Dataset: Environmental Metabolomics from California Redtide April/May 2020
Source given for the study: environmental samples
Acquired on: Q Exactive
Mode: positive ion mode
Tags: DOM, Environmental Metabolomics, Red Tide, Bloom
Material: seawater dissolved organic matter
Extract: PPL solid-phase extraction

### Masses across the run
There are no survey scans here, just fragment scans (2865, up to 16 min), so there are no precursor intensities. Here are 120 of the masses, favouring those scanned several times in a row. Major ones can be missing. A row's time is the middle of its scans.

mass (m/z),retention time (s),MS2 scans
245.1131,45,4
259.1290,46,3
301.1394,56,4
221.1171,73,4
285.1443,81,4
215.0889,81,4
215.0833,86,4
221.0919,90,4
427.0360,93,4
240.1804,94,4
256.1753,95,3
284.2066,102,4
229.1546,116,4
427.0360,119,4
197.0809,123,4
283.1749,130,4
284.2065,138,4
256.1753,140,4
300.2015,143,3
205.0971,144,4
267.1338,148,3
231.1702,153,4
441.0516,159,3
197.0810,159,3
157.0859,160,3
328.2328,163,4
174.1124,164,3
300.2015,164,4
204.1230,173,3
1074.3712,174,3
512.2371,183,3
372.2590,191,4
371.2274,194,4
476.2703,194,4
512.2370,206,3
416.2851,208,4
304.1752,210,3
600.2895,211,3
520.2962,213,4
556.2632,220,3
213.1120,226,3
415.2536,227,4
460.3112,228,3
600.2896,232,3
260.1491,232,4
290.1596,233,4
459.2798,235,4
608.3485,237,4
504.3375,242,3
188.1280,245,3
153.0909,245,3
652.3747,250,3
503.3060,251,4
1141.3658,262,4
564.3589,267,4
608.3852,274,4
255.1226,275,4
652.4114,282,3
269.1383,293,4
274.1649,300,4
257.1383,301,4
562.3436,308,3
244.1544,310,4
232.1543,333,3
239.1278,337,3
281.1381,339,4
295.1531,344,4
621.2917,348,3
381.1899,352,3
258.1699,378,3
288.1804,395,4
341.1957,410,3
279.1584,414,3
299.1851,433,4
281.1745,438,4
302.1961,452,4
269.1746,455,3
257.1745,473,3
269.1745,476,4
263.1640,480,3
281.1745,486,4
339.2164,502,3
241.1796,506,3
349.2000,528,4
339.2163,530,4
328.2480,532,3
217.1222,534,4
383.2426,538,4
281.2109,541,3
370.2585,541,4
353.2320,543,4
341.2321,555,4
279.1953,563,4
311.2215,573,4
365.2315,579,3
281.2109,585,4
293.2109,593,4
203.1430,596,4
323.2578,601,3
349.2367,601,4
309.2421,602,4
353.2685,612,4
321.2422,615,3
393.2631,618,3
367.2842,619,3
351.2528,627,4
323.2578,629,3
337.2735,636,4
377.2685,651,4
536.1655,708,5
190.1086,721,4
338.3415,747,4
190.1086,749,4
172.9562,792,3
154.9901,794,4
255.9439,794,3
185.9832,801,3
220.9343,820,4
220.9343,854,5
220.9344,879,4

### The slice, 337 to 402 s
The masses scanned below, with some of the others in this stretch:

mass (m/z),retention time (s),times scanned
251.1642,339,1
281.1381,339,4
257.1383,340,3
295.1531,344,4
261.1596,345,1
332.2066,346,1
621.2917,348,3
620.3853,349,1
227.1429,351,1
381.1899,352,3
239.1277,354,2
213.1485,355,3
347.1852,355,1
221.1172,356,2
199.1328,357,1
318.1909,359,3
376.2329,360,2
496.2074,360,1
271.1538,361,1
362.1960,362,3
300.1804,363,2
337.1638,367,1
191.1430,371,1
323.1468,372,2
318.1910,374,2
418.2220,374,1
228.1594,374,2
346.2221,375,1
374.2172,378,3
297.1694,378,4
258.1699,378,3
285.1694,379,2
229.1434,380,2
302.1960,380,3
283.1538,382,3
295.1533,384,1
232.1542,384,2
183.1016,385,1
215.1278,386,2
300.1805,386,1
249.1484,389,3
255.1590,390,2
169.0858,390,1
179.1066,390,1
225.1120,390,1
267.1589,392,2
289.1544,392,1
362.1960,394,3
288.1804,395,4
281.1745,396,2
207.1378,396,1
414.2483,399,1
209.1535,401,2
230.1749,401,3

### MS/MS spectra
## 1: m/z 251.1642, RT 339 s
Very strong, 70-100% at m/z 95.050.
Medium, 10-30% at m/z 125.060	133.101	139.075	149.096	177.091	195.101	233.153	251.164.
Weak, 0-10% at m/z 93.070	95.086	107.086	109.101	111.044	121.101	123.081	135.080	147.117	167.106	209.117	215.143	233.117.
C15H23O3+; most likely C15H22O3 as [M+H]+. No structure assigned.
Peak formulas, by exact mass: m/z 251.164 C15H23O3+ precursor | m/z 233.153 C15H21O2+ loss of H2O | m/z 215.143 C15H19O+ loss of 2 H2O | m/z 209.117 C12H17O3+ loss of C3H6 | m/z 195.101 C11H15O3+ loss of C4H8 | m/z 177.091 C11H13O2+ loss of C4H10O | m/z 167.106 C10H15O2+ loss of C5H8O | m/z 139.075 C8H11O2+ loss of C7H12O | m/z 125.060 C7H9O2+ loss of C8H14O | m/z 111.044 C6H7O2+ loss of C9H16O | m/z 109.101 C8H13+ loss of C7H10O3 | m/z 107.086 C8H11+ loss of C7H12O3 | m/z 95.086 C7H11+ loss of C8H12O3 | m/z 95.050 C6H7O+ loss of C9H16O2 | m/z 93.070 C7H9+ loss of C8H14O3

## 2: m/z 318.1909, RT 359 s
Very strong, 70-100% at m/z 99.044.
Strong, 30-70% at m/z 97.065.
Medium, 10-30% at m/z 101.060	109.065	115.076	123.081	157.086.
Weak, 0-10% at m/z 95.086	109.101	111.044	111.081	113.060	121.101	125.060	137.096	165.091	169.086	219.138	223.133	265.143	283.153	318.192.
C15H28NO6+; most likely C15H24O6 as [M+NH4]+. No structure assigned.
Ranked candidates for C15H24O6 [M+NH4]+: CC=COC1C(C2COC(C)(C)O2)OC2OC(C)(C)OC21 (0.10) | not listed (0.90)
Peak formulas, by exact mass: m/z 318.192 C15H28NO6+ precursor | m/z 169.086 C9H13O3+ loss of C6H15NO3 | m/z 157.086 C8H13O3+ loss of C7H15NO3 | m/z 125.060 C7H9O2+ loss of C8H19NO4 | m/z 115.076 C6H11O2+ | m/z 113.060 C6H9O2+ | m/z 111.081 C7H11O+ | m/z 111.044 C6H7O2+ | m/z 109.101 C8H13+ | m/z 109.065 C7H9O+ | m/z 101.060 C5H9O2+ | m/z 99.044 C5H7O2+ | m/z 97.065 C6H9O+ | m/z 95.086 C7H11+

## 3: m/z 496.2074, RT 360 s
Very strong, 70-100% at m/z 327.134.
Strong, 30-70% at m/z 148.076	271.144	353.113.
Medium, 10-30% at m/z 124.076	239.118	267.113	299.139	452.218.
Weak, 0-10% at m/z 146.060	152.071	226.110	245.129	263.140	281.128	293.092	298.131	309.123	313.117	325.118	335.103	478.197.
C26H30N3O7+; most likely C26H29N3O7 as [M+H]+. No structure assigned.

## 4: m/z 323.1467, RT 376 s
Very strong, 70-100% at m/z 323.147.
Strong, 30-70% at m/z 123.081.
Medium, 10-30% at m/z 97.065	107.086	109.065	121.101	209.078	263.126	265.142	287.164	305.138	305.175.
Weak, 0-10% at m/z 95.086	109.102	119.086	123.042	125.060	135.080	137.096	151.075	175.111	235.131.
Ion formula probably C15H24NaO6+.
Peak formulas, by exact mass: m/z 323.147 C15H24NaO6+ precursor | m/z 265.142 C13H22NaO4+ loss of C2H2O2 | m/z 263.126 C13H20NaO4+ loss of C2H4O2 | m/z 235.131 C12H20NaO3+ loss of C3H4O3 | m/z 209.078 C9H14NaO4+ loss of C6H10O2 | m/z 175.111 C12H15O+ | m/z 151.075 C9H11O2+ loss of C6H13NaO4 | m/z 125.060 C7H9O2+ loss of C8H15NaO4 | m/z 123.042 C5H8NaO2+ | m/z 119.086 C9H11+ | m/z 109.102 C8H13+ | m/z 109.065 C7H9O+ | m/z 107.086 C8H11+ | m/z 97.065 C6H9O+ | m/z 95.086 C7H11+

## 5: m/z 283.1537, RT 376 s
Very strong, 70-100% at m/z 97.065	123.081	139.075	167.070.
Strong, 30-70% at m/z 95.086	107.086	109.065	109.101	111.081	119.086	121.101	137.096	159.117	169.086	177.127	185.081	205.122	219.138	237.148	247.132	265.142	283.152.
Neutral losses: CH2O2 to 237.148, CH2O2 + H2O to 219.138. Small ions: 119.086 C9H11+, 111.081 C7H11O+, 109.101 C8H13+, 109.065 C7H9O+, 107.086 C8H11+, 97.065 C6H9O+, 95.086 C7H11+. No confident formula. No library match.

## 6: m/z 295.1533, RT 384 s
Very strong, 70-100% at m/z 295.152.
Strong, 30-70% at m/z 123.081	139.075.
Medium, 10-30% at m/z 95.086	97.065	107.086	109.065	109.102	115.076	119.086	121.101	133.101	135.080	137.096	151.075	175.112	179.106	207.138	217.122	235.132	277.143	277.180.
Neutral losses: H2O to 277.143, C2H4O2 to 235.132. Ranked ion formulas (unconfirmed): C16H23O5+ 0.70. Top candidate: [M+H]+ of C16H22O5. Assuming C16H23O5+: fragments: 277.143 C16H21O4+, 217.122 C14H17O2+, 207.138 C13H19O2+, 175.112 C12H15O+, 151.075 C9H11O2+, 139.075 C8H11O2+, 119.086 C9H11+, 115.076 C6H11O2+, 109.102 C8H13+, 109.065 C7H9O+, 107.086 C8H11+, 97.065 C6H9O+, 95.086 C7H11+. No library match. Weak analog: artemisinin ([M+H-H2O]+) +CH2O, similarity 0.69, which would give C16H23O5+.

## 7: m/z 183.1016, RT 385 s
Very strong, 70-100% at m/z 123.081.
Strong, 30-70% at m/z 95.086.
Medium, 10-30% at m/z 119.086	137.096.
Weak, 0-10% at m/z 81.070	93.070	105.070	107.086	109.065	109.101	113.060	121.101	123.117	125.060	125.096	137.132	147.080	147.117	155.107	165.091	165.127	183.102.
The ion is C10H15O3+.
Peak formulas, by exact mass: m/z 183.102 C10H15O3+ precursor | m/z 165.091 C10H13O2+ loss of H2O | m/z 119.086 C9H11+ loss of CH2O2 + H2O | m/z 113.060 C6H9O2+ loss of C4H6O | m/z 109.101 C8H13+ loss of C2H2O3 | m/z 109.065 C7H9O+ loss of C3H6O2 | m/z 107.086 C8H11+ loss of C2H4O3 | m/z 95.086 C7H11+ loss of C3H4O3 | m/z 81.070 C6H9+ loss of C4H6O3

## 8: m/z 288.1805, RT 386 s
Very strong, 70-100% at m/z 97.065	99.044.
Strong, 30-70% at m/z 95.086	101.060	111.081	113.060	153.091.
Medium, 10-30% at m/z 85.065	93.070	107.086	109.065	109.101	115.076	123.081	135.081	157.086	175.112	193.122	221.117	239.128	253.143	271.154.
The ion is C14H26NO5+.
Peak formulas, by exact mass: m/z 271.154 C14H23O5+ loss of NH3 | m/z 253.143 C14H21O4+ loss of H2O + NH3 | m/z 239.128 C13H19O4+ | m/z 221.117 C13H17O3+ | m/z 193.122 C12H17O2+ | m/z 175.112 C12H15O+ | m/z 157.086 C8H13O3+ loss of C6H13NO2 | m/z 153.091 C9H13O2+ loss of C5H13NO3 | m/z 115.076 C6H11O2+ loss of C8H15NO3 | m/z 113.060 C6H9O2+ loss of C8H17NO3 | m/z 111.081 C7H11O+ loss of C7H15NO4 | m/z 109.101 C8H13+ loss of C6H13NO5 | m/z 109.065 C7H9O+ loss of C7H17NO4 | m/z 107.086 C8H11+ loss of C6H15NO5 | m/z 101.060 C5H9O2+ loss of C9H17NO3 | m/z 99.044 C5H7O2+ loss of C9H19NO3 | m/z 97.065 C6H9O+ loss of C8H17NO4 | m/z 95.086 C7H11+ loss of C7H15NO5 | m/z 93.070 C7H9+ loss of C7H17NO5 | m/z 85.065 C5H9O+

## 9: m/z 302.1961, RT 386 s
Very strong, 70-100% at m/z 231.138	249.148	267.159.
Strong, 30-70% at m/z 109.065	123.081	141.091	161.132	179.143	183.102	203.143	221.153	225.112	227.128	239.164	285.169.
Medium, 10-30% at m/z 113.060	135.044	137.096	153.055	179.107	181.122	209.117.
C15H28NO5+; most likely C15H24O5 as [M+NH4]+. No structure assigned.
Peak formulas, by exact mass: m/z 249.148 C15H21O3+ loss of 2 H2O + NH3 | m/z 239.164 C14H23O3+ loss of CH5NO2 | m/z 231.138 C15H19O2+ | m/z 227.128 C12H19O4+ loss of C3H9NO | m/z 225.112 C12H17O4+ | m/z 221.153 C14H21O2+ | m/z 209.117 C12H17O3+ | m/z 203.143 C14H19O+ | m/z 183.102 C10H15O3+ loss of C5H13NO2 | m/z 181.122 C11H17O2+ loss of C4H11NO3 | m/z 179.143 C12H19O+ loss of C3H9NO4 | m/z 161.132 C12H17+ | m/z 153.055 C8H9O3+ | m/z 141.091 C8H13O2+ loss of C7H15NO3 | m/z 135.044 C8H7O2+ | m/z 113.060 C6H9O2+ loss of C9H19NO3 | m/z 109.065 C7H9O+ loss of C8H19NO4

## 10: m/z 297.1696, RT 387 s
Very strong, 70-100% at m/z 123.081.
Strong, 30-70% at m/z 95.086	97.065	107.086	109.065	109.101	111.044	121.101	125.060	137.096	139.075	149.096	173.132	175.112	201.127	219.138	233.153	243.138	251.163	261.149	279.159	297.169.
The ion is C16H25O5+.
Peak formulas, by exact mass: m/z 297.169 C16H25O5+ precursor | m/z 279.159 C16H23O4+ loss of H2O | m/z 261.149 C16H21O3+ loss of 2 H2O | m/z 243.138 C16H19O2+ loss of 3 H2O | m/z 233.153 C15H21O2+ loss of CH2O2 + H2O | m/z 201.127 C14H17O+ | m/z 175.112 C12H15O+ loss of C4H10O4 | m/z 173.132 C13H17+ loss of C3H8O5 | m/z 139.075 C8H11O2+ loss of C8H14O3 | m/z 125.060 C7H9O2+ loss of C9H16O3 | m/z 111.044 C6H7O2+ loss of C10H18O3 | m/z 109.101 C8H13+ loss of C8H12O5 | m/z 109.065 C7H9O+ loss of C9H16O4 | m/z 107.086 C8H11+ loss of C8H14O5 | m/z 97.065 C6H9O+ | m/z 95.086 C7H11+

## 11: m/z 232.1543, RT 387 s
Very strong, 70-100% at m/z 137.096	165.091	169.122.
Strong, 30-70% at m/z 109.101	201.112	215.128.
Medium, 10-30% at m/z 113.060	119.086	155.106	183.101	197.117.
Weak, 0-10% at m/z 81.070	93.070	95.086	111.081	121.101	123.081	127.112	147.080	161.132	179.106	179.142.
C11H22NO4+; most likely C11H18O4 as [M+NH4]+. No structure assigned.
Peak formulas, by exact mass: m/z 215.128 C11H19O4+ loss of NH3 | m/z 201.112 C10H17O4+ loss of CH5N | m/z 197.117 C11H17O3+ loss of H2O + NH3 | m/z 183.101 C10H15O3+ | m/z 179.106 C11H15O2+ loss of 2 H2O + NH3 | m/z 169.122 C10H17O2+ loss of CH5NO2 | m/z 165.091 C10H13O2+ | m/z 155.106 C9H15O2+ loss of C2H7NO2 | m/z 119.086 C9H11+ | m/z 113.060 C6H9O2+ loss of C5H13NO2 | m/z 109.101 C8H13+ loss of C3H9NO4 | m/z 95.086 C7H11+ loss of C4H11NO4

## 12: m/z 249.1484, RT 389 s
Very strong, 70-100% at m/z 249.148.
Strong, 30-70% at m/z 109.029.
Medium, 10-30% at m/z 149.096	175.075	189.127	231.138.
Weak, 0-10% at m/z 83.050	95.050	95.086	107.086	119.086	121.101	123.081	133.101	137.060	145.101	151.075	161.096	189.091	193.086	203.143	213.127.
C15H21O3+; most likely C15H20O3 as [M+H]+. No structure assigned.
Peak formulas, by exact mass: m/z 249.148 C15H21O3+ precursor | m/z 231.138 C15H19O2+ loss of H2O | m/z 213.127 C15H17O+ loss of 2 H2O | m/z 203.143 C14H19O+ loss of CH2O2 | m/z 193.086 C11H13O3+ loss of C4H8 | m/z 189.127 C13H17O+ loss of C2H4O2 | m/z 189.091 C12H13O2+ loss of C3H8O | m/z 175.075 C11H11O2+ loss of C4H10O | m/z 161.096 C11H13O+ loss of C4H8O2 | m/z 151.075 C9H11O2+ loss of C6H10O | m/z 145.101 C11H13+ loss of C4H8O3 | m/z 137.060 C8H9O2+ loss of C7H12O | m/z 119.086 C9H11+ loss of C6H10O3 | m/z 109.029 C6H5O2+ loss of C9H16O | m/z 107.086 C8H11+ loss of C7H10O3 | m/z 95.086 C7H11+ loss of C8H10O3 | m/z 95.050 C6H7O+ loss of C9H14O2 | m/z 83.050 C5H7O+ loss of C10H14O2

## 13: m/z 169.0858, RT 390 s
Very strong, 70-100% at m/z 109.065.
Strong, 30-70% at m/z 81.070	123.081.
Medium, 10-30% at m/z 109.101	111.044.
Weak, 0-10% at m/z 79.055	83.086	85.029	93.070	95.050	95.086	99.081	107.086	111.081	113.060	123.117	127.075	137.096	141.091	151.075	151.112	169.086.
The ion is C9H13O3+.
Peak formulas, by exact mass: m/z 169.086 C9H13O3+ precursor | m/z 127.075 C7H11O2+ loss of C2H2O | m/z 111.081 C7H11O+ loss of C2H2O2 | m/z 111.044 C6H7O2+ loss of C3H6O | m/z 109.065 C7H9O+ loss of C2H4O2 | m/z 95.086 C7H11+ loss of C2H2O3 | m/z 81.070 C6H9+ loss of C3H4O3 | m/z 79.055 C6H7+ loss of C3H6O3

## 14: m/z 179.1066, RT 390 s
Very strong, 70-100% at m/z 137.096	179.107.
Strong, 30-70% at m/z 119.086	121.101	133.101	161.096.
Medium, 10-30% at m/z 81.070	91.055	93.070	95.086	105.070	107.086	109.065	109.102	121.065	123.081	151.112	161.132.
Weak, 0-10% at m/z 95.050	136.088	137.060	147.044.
The ion is C11H15O2+.
Peak formulas, by exact mass: m/z 179.107 C11H15O2+ precursor | m/z 161.096 C11H13O+ loss of H2O | m/z 151.112 C10H15O+ loss of CO | m/z 137.060 C8H9O2+ loss of C3H6 | m/z 121.065 C8H9O+ loss of C3H6O | m/z 119.086 C9H11+ loss of C2H4O2 | m/z 109.102 C8H13+ loss of C3H2O2 | m/z 109.065 C7H9O+ loss of C4H6O | m/z 107.086 C8H11+ loss of C3H4O2 | m/z 105.070 C8H9+ loss of C3H6O2 | m/z 95.086 C7H11+ loss of C4H4O2 | m/z 95.050 C6H7O+ loss of C5H8O | m/z 93.070 C7H9+ loss of C4H6O2 | m/z 91.055 C7H7+ loss of C4H8O2 | m/z 81.070 C6H9+ loss of C5H6O2

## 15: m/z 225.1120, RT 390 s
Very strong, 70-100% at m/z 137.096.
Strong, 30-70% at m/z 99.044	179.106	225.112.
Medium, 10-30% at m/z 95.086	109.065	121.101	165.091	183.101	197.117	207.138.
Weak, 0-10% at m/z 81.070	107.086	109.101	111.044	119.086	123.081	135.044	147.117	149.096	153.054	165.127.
C12H17O4+; most likely C12H16O4 as [M+H]+. No structure assigned.
Peak formulas, by exact mass: m/z 225.112 C12H17O4+ precursor | m/z 197.117 C11H17O3+ loss of CO | m/z 183.101 C10H15O3+ loss of C2H2O | m/z 179.106 C11H15O2+ loss of CH2O2 | m/z 165.091 C10H13O2+ loss of C2H4O2 | m/z 153.054 C8H9O3+ loss of C4H8O | m/z 135.044 C8H7O2+ loss of C4H10O2 | m/z 119.086 C9H11+ loss of C3H6O4 | m/z 111.044 C6H7O2+ loss of C6H10O2 | m/z 109.101 C8H13+ loss of C4H4O4 | m/z 109.065 C7H9O+ loss of C5H8O3 | m/z 107.086 C8H11+ loss of C4H6O4 | m/z 99.044 C5H7O2+ loss of C7H10O2 | m/z 95.086 C7H11+ loss of C5H6O4 | m/z 81.070 C6H9+ loss of C6H8O4

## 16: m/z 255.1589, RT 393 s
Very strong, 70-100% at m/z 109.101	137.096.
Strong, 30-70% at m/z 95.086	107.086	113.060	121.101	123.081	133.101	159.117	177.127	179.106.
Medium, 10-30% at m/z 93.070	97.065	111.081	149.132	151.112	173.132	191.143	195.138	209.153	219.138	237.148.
C14H23O4+; most likely C14H22O4 as [M+H]+. No structure assigned.
Ranked candidates for C14H22O4 [M+H]+: CC1CCC2C(C)OC3OC4(C)CCC1C32OO4 (0.11) | not listed (0.89)
Peak formulas, by exact mass: m/z 219.138 C14H19O2+ loss of 2 H2O | m/z 209.153 C13H21O2+ loss of CH2O2 | m/z 195.138 C12H19O2+ loss of C2H4O2 | m/z 191.143 C13H19O+ loss of CH2O2 + H2O | m/z 179.106 C11H15O2+ loss of C3H8O2 | m/z 177.127 C12H17O+ loss of C2H6O3 | m/z 173.132 C13H17+ | m/z 159.117 C12H15+ | m/z 151.112 C10H15O+ loss of C4H8O3 | m/z 149.132 C11H17+ loss of C3H6O4 | m/z 113.060 C6H9O2+ loss of C8H14O2 | m/z 111.081 C7H11O+ loss of C7H12O3 | m/z 109.101 C8H13+ loss of C6H10O4 | m/z 107.086 C8H11+ loss of C6H12O4 | m/z 97.065 C6H9O+ loss of C8H14O3 | m/z 95.086 C7H11+ loss of C7H12O4 | m/z 93.070 C7H9+ loss of C7H14O4

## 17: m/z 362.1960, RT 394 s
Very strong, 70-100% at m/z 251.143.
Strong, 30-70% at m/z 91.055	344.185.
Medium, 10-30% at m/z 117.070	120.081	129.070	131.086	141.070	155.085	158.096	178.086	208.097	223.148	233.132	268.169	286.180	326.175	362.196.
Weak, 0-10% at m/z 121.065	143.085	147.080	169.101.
The ion is C20H28NO5+.
Peak formulas, by exact mass: m/z 362.196 C20H28NO5+ precursor | m/z 251.143 C18H19O+ | m/z 233.132 C18H17+ | m/z 223.148 C17H19+ loss of C3H9NO5 | m/z 208.097 C11H14NO3+ loss of C9H14O2 | m/z 178.086 C10H12NO2+ loss of C10H16O3 | m/z 169.101 C13H13+ loss of C7H15NO5 | m/z 158.096 C11H12N+ | m/z 155.085 C12H11+ | m/z 147.080 C10H11O+ | m/z 143.085 C11H11+ | m/z 141.070 C11H9+ | m/z 131.086 C10H11+ | m/z 129.070 C10H9+ | m/z 121.065 C8H9O+ | m/z 120.081 C8H10N+ | m/z 117.070 C9H9+ | m/z 91.055 C7H7+

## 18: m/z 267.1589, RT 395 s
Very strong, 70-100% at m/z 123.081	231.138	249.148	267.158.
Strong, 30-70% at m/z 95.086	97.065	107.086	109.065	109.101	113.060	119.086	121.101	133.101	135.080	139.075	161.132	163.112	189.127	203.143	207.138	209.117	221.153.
Neutral losses: H2O to 249.148, 2 H2O to 231.138, CH2O2 to 221.153, CH2O2 + H2O to 203.143. Small ions: 119.086 C9H11+, 113.060 C6H9O2+, 109.101 C8H13+, 109.065 C7H9O+, 107.086 C8H11+, 97.065 C6H9O+, 95.086 C7H11+. No confident formula. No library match.

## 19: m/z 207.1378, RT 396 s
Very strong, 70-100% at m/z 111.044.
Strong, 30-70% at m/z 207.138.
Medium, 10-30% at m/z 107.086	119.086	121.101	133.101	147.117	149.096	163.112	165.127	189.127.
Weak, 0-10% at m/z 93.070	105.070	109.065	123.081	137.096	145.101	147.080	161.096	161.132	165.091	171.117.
The ion is C13H19O2+.
Peak formulas, by exact mass: m/z 207.138 C13H19O2+ precursor | m/z 189.127 C13H17O+ loss of H2O | m/z 171.117 C13H15+ loss of 2 H2O | m/z 165.127 C11H17O+ loss of C2H2O | m/z 165.091 C10H13O2+ loss of C3H6 | m/z 163.112 C11H15O+ loss of C2H4O | m/z 161.132 C12H17+ loss of CH2O2 | m/z 161.096 C11H13O+ loss of C2H6O | m/z 147.080 C10H11O+ loss of C3H8O | m/z 145.101 C11H13+ loss of C2H6O2 | m/z 119.086 C9H11+ loss of C4H8O2 | m/z 111.044 C6H7O2+ loss of C7H12 | m/z 109.065 C7H9O+ loss of C6H10O | m/z 107.086 C8H11+ loss of C5H8O2 | m/z 105.070 C8H9+ loss of C5H10O2 | m/z 93.070 C7H9+ loss of C6H10O2

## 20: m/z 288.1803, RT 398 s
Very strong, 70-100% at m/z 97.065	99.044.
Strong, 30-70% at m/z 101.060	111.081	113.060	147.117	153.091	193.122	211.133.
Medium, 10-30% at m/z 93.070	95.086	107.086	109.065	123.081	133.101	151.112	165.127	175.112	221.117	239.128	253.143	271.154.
C14H26NO5+; most likely C14H22O5 as [M+NH4]+. No structure assigned.
Peak formulas, by exact mass: m/z 239.128 C13H19O4+ | m/z 221.117 C13H17O3+ | m/z 211.133 C12H19O3+ loss of C2H7NO2 | m/z 193.122 C12H17O2+ | m/z 175.112 C12H15O+ | m/z 165.127 C11H17O+ loss of C3H9NO4 | m/z 153.091 C9H13O2+ loss of C5H13NO3 | m/z 151.112 C10H15O+ loss of C4H11NO4 | m/z 113.060 C6H9O2+ loss of C8H17NO3 | m/z 111.081 C7H11O+ loss of C7H15NO4 | m/z 109.065 C7H9O+ loss of C7H17NO4 | m/z 107.086 C8H11+ loss of C6H15NO5 | m/z 101.060 C5H9O2+ loss of C9H17NO3 | m/z 99.044 C5H7O2+ loss of C9H19NO3 | m/z 97.065 C6H9O+ loss of C8H17NO4 | m/z 95.086 C7H11+ loss of C7H15NO5 | m/z 93.070 C7H9+ loss of C7H17NO5

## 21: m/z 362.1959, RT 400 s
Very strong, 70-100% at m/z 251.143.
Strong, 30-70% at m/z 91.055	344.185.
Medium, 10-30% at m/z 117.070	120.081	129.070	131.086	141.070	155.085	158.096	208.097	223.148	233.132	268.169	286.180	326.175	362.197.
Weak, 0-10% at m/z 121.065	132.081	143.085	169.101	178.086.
The ion is C20H28NO5+.

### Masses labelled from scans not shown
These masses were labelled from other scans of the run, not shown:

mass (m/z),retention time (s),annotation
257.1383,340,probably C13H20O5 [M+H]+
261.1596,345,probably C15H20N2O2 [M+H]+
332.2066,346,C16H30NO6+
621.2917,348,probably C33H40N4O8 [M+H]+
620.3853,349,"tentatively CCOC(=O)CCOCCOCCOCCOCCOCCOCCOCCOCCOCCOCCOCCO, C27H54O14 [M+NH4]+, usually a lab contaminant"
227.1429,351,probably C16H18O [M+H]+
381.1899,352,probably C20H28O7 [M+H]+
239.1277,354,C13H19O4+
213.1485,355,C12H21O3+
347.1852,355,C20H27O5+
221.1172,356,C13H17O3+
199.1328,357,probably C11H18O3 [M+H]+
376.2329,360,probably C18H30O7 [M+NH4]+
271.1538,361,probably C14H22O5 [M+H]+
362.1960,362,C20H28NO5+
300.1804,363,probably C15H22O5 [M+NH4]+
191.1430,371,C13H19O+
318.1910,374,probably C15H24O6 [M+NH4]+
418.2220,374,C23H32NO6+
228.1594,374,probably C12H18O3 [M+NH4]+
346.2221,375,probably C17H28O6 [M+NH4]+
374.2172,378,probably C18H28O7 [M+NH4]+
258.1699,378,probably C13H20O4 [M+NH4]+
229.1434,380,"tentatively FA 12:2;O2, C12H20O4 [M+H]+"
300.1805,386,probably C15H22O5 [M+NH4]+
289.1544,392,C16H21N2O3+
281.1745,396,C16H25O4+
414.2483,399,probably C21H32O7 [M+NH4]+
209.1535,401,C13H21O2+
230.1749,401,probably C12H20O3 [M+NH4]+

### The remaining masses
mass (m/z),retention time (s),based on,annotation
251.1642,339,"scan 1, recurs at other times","probably C15H22O3 [M+H]+ (perhaps background, or a peak's tail)"
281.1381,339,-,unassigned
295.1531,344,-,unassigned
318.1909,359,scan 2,probably C15H24O6 [M+NH4]+
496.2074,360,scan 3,probably C26H29N3O7 [M+H]+
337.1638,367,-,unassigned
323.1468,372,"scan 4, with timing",probably [M+Na]+ of the molecule that gives 318.1910 (C15H24O6)
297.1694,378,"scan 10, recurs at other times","C16H25O5+ (perhaps background, or a peak's tail)"
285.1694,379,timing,probably [M+H]+ of the molecule that gives 302.1960 (C15H24O5)
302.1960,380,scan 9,probably C15H24O5 [M+NH4]+
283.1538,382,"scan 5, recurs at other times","unassigned (perhaps background, or a peak's tail)"
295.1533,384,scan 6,unassigned
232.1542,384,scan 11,probably C11H18O4 [M+NH4]+
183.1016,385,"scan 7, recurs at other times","C10H15O3+ (perhaps background, or a peak's tail)"
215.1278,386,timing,probably [M+H]+ of the molecule that gives 232.1542 (C11H18O4)
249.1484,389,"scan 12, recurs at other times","probably C15H20O3 [M+H]+ (perhaps background, or a peak's tail)"
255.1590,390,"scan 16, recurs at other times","probably C14H22O4 [M+H]+ (perhaps background, or a peak's tail)"
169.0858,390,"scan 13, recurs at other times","C9H13O3+ (perhaps background, or a peak's tail)"
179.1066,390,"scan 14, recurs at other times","C11H15O2+ (perhaps background, or a peak's tail)"
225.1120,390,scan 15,probably C12H16O4 [M+H]+
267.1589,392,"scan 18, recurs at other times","unassigned (perhaps background, or a peak's tail)"
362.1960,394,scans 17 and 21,C20H28NO5+
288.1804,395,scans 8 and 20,probably C14H22O5 [M+NH4]+
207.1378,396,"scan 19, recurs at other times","C13H19O2+ (perhaps background, or a peak's tail)"

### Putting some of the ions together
- At 374 s, 2 masses probably come from one molecule, C15H24O6: 318.1910 [M+NH4]+ and 323.1468 [M+Na]+.
- At 380 s, 2 masses probably come from one molecule, C15H24O5: 302.1960 [M+NH4]+ and 285.1694 [M+H]+.
- At 384 s, 2 masses probably come from one molecule, C11H18O4: 232.1542 [M+NH4]+ and 215.1278 [M+H]+.